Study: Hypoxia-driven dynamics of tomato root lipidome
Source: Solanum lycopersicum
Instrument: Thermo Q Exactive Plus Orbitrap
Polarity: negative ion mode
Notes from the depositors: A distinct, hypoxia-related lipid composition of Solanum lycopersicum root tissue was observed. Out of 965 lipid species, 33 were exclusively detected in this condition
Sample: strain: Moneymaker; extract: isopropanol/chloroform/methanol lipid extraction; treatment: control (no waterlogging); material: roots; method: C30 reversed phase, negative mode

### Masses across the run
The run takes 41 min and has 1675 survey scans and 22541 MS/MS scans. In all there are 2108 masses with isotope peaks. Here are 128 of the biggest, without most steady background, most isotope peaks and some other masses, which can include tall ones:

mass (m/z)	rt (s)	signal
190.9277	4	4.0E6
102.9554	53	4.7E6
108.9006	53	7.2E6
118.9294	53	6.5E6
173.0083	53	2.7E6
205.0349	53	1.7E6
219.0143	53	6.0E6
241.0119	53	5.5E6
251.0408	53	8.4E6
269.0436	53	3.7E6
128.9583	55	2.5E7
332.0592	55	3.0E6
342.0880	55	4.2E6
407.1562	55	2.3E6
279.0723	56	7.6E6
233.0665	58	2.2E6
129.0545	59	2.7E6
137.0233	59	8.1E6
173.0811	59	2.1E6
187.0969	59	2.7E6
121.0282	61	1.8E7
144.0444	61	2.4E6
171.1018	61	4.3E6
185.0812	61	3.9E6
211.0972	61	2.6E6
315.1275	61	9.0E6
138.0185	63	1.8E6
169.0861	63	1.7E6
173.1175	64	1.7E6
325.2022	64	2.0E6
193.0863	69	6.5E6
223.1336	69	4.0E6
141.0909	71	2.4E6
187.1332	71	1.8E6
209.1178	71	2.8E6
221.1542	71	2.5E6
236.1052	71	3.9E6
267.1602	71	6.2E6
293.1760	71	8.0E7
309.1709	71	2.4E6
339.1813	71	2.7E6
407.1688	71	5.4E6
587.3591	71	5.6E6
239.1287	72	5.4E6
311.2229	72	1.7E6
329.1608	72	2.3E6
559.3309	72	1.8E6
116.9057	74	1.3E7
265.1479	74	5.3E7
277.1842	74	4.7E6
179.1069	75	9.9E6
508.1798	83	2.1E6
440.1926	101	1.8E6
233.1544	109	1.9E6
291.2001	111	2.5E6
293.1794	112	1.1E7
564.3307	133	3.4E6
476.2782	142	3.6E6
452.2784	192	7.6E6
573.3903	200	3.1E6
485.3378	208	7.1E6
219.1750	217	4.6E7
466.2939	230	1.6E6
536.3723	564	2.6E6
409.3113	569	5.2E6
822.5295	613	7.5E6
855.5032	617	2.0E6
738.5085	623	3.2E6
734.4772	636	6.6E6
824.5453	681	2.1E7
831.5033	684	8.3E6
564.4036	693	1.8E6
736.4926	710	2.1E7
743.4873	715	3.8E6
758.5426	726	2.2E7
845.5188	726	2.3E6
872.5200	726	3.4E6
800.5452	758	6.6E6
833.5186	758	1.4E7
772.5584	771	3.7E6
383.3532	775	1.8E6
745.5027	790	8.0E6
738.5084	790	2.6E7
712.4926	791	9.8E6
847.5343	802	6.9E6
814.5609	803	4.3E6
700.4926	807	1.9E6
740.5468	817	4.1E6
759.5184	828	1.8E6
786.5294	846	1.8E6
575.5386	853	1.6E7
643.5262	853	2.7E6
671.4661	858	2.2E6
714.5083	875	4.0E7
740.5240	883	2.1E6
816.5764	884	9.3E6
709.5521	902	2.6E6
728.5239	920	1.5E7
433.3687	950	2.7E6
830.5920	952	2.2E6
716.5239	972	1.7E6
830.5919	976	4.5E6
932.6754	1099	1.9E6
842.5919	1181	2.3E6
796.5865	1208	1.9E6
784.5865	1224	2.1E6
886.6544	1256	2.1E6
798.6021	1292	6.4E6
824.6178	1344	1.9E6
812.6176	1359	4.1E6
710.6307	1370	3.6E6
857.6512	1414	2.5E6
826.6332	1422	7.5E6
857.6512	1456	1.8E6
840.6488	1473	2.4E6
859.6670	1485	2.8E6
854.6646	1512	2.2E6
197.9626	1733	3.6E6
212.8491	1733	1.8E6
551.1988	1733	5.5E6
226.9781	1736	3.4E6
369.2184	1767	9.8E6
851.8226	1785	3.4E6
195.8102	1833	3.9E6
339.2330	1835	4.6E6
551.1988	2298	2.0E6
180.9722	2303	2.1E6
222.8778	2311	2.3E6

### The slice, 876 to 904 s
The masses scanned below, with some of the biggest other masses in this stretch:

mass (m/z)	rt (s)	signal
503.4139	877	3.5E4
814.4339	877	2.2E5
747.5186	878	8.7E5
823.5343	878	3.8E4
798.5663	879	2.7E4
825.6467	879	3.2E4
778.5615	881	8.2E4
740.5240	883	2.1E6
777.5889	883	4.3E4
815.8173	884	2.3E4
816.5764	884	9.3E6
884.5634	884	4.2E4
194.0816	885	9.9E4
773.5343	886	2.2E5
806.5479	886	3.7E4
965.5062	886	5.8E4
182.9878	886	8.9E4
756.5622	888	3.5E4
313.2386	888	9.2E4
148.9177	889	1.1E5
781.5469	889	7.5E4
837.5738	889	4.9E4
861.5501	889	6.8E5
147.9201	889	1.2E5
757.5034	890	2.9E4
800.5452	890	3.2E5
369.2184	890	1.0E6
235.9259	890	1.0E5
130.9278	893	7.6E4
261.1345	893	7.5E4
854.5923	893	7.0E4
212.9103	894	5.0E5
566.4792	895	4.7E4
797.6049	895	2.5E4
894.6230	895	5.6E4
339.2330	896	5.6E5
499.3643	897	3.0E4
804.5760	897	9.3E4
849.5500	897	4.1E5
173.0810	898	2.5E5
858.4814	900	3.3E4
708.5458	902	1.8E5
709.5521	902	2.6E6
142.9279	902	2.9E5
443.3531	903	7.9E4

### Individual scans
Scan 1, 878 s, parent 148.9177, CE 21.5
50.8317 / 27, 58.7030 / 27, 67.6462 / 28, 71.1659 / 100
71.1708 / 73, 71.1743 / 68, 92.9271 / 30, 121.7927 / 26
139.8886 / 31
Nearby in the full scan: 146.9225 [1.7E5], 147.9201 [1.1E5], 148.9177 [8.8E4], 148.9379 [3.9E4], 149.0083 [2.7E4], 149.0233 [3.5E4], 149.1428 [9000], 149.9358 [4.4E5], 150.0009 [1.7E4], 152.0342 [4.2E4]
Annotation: Likely inorganic or metal-containing ion. A better scan would help confirm this. The spectrum may be mixed.

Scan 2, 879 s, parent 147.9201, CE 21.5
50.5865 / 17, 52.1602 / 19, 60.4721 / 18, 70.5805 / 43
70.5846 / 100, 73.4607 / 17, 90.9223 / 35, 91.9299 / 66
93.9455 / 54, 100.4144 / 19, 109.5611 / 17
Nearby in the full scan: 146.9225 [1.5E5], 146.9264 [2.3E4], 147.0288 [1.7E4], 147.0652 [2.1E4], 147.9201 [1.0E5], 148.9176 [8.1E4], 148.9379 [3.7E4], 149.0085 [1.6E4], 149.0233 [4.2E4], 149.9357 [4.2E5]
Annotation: Likely inorganic or metal-containing ion. A better scan would help confirm this.

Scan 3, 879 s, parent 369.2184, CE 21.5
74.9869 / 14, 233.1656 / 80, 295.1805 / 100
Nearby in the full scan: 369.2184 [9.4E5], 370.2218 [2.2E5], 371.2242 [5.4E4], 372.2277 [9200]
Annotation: Ion formula probably C22H29N2O3-.

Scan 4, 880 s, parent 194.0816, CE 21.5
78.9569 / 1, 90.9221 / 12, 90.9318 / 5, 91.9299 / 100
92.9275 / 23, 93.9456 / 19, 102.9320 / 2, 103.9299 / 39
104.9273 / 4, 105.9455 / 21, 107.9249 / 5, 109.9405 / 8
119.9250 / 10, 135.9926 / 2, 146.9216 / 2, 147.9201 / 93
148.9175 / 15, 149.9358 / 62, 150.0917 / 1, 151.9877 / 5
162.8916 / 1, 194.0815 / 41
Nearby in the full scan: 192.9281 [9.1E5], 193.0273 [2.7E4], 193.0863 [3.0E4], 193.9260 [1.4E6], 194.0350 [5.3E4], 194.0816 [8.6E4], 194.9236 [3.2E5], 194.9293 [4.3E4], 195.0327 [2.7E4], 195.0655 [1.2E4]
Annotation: Likely inorganic or metal-containing ion. The spectrum may be mixed.

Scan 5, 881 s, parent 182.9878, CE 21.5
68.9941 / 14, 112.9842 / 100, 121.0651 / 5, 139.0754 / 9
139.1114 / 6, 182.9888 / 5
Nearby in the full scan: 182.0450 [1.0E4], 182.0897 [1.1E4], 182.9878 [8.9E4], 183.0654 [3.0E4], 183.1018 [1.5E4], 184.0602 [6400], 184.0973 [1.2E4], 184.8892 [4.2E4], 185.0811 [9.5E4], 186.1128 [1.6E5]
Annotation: Likely inorganic or metal-containing ion. A better scan would help confirm this.

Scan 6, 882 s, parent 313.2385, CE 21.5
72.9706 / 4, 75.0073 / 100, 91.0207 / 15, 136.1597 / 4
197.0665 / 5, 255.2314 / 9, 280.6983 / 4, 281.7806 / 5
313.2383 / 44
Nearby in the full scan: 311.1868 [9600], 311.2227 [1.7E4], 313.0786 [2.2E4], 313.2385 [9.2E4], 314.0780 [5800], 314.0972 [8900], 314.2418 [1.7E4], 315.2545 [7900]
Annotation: Ion C18H33O4-, likely [M-H]- of C18H34O4; structure open.

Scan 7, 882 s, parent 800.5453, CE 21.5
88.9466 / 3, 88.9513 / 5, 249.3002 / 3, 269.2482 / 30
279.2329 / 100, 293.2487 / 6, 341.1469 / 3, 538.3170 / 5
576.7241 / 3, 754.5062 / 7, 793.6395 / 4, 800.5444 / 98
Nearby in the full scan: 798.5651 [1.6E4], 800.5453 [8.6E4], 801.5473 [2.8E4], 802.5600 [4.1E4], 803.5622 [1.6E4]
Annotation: Ion formula probably C41H80NNaO10P-. Another ion of the same compound would help confirm this.
Peak assignments: 269.2482: C17H33O2-; 279.2329: C18H31O2-; 293.2487: C19H33O2-; 800.5444: C41H80NNaO10P- (precursor)

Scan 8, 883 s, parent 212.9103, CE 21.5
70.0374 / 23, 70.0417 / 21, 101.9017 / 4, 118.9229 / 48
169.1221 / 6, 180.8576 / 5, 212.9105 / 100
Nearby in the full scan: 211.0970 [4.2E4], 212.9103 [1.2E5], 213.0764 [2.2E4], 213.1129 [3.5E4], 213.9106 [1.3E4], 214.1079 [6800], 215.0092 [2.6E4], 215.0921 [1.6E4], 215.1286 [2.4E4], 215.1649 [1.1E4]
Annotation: Likely inorganic or metal-containing ion. A better scan would help confirm this.

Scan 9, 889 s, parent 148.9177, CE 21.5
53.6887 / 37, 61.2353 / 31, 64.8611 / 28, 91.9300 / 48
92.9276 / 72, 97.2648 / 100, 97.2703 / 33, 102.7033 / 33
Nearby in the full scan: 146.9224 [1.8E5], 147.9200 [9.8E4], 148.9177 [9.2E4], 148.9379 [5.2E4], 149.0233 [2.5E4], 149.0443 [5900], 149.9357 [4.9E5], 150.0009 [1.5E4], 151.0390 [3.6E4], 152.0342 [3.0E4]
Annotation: Likely inorganic or metal-containing ion. A better scan would help confirm this.

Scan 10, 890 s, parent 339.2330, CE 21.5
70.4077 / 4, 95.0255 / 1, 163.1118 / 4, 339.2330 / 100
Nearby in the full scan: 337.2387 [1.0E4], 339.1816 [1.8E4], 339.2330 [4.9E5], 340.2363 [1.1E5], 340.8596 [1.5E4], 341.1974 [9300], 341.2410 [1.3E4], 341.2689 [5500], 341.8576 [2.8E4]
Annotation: The ion is C23H31O2-. A better scan would help confirm this.

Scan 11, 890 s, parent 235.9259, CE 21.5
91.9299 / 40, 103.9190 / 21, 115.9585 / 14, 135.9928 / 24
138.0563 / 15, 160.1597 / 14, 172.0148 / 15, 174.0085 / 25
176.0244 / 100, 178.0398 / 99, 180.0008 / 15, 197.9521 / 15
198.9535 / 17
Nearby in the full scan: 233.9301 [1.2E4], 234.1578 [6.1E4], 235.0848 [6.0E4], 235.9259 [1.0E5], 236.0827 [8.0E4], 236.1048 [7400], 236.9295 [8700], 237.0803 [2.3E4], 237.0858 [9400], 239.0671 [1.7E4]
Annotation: Likely inorganic or metal-containing ion. A better scan would help confirm this.

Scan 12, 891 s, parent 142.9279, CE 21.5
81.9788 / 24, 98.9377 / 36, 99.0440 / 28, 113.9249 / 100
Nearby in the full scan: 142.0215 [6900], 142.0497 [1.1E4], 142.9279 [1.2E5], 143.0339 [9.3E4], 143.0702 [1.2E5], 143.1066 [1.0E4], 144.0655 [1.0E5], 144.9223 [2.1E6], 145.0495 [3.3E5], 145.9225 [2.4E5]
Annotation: Likely inorganic or metal-containing ion. The spectrum may be mixed.

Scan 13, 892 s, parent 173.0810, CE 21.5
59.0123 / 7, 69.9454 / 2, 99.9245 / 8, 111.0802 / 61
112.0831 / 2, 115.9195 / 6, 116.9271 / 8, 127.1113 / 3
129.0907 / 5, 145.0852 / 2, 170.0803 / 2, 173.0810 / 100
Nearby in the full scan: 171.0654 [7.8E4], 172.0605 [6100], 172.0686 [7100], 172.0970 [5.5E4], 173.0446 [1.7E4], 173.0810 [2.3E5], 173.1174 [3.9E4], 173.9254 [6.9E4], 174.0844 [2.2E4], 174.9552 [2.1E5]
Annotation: Likely inorganic or metal-containing ion. A better scan would help confirm this.

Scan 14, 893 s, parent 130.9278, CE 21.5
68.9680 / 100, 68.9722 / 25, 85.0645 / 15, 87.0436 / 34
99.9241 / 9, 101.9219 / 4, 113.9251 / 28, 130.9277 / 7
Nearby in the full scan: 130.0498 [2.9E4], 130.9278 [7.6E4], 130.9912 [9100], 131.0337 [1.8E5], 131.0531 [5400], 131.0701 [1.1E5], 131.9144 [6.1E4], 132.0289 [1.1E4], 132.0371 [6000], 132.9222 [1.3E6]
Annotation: Likely inorganic or metal-containing ion. The spectrum may be mixed.

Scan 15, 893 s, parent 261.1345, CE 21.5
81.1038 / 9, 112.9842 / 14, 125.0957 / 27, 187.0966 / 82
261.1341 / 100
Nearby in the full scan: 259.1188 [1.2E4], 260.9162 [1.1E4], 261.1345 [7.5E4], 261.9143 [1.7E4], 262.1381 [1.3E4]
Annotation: The ion is C12H21O6-.
Peak assignments: 187.0966: C9H15O4- (loss of C3H6O2); 261.1341: C12H21O6- (precursor)

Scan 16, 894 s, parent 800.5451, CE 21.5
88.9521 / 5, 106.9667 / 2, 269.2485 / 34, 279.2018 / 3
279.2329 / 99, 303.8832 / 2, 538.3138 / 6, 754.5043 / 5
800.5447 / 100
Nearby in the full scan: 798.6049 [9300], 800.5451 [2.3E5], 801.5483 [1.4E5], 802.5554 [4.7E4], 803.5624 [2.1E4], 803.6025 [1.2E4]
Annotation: Probably PS 37:2, C43H80NO10P, as [M-H]-.
Peak assignments: 269.2485: C17H33O2-; 279.2329: C18H31O2-; 538.3138: C25H49NO9P-; 754.5043: C41H73NO9P- (loss of C2H6O); 800.5447: C43H79NO10P- (precursor)

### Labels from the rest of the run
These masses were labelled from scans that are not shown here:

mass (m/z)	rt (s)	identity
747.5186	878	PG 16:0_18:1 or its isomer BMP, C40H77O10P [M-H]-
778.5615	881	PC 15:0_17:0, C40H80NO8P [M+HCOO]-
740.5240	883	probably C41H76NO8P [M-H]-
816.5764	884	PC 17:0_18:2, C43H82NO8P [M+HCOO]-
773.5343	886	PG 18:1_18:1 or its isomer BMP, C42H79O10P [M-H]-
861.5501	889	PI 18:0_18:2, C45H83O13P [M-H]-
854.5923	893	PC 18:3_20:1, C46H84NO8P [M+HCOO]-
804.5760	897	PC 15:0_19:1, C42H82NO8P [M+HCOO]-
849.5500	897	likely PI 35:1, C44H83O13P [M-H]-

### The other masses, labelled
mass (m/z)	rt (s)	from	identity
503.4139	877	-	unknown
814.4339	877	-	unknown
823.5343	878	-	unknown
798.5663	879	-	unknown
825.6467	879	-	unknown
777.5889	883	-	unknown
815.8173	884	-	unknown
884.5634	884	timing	probably [M+HCOO+HCOONa]- of the molecule that gives 816.5764 (PC 17:0_18:2)
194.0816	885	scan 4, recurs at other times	probably an inorganic or metal-containing ion (perhaps background, or a peak's tail)
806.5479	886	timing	probably [M+Cl]- of the molecule that gives 816.5764 (PC 17:0_18:2)
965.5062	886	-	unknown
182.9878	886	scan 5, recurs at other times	probably an inorganic or metal-containing ion (perhaps background, or a peak's tail)
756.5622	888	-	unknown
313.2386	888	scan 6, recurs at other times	probably C18H34O4 [M-H]- (perhaps background, or a peak's tail)
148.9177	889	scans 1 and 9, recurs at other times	probably an inorganic or metal-containing ion (perhaps background, or a peak's tail)
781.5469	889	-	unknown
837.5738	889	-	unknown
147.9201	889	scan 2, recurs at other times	probably an inorganic or metal-containing ion (perhaps background, or a peak's tail)
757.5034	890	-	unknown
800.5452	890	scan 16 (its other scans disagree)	likely PS 37:2, C43H80NO10P [M-H]-
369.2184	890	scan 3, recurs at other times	tentatively C22H29N2O3- (perhaps background, or a peak's tail)
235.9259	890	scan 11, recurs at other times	probably an inorganic or metal-containing ion (perhaps background, or a peak's tail)
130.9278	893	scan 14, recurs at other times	probably an inorganic or metal-containing ion (perhaps background, or a peak's tail)
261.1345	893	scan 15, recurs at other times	C12H21O6- (perhaps background, or a peak's tail)
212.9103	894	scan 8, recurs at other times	probably an inorganic or metal-containing ion (perhaps background, or a peak's tail)
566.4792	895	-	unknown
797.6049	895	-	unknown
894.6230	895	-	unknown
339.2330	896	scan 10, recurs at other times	probably C23H31O2- (perhaps background, or a peak's tail)
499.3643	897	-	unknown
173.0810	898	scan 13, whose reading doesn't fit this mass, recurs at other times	unknown (perhaps background, or a peak's tail)
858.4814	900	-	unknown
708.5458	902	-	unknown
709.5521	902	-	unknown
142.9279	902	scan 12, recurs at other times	probably an inorganic or metal-containing ion (perhaps background, or a peak's tail)
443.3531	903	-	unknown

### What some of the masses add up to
- At 884 s, 3 masses probably come from one molecule, PC 17:0_18:2 (C43H82NO8P): 816.5764 [M+HCOO]-, 806.5479 [M+Cl]- and 884.5634 [M+HCOO+HCOONa]-.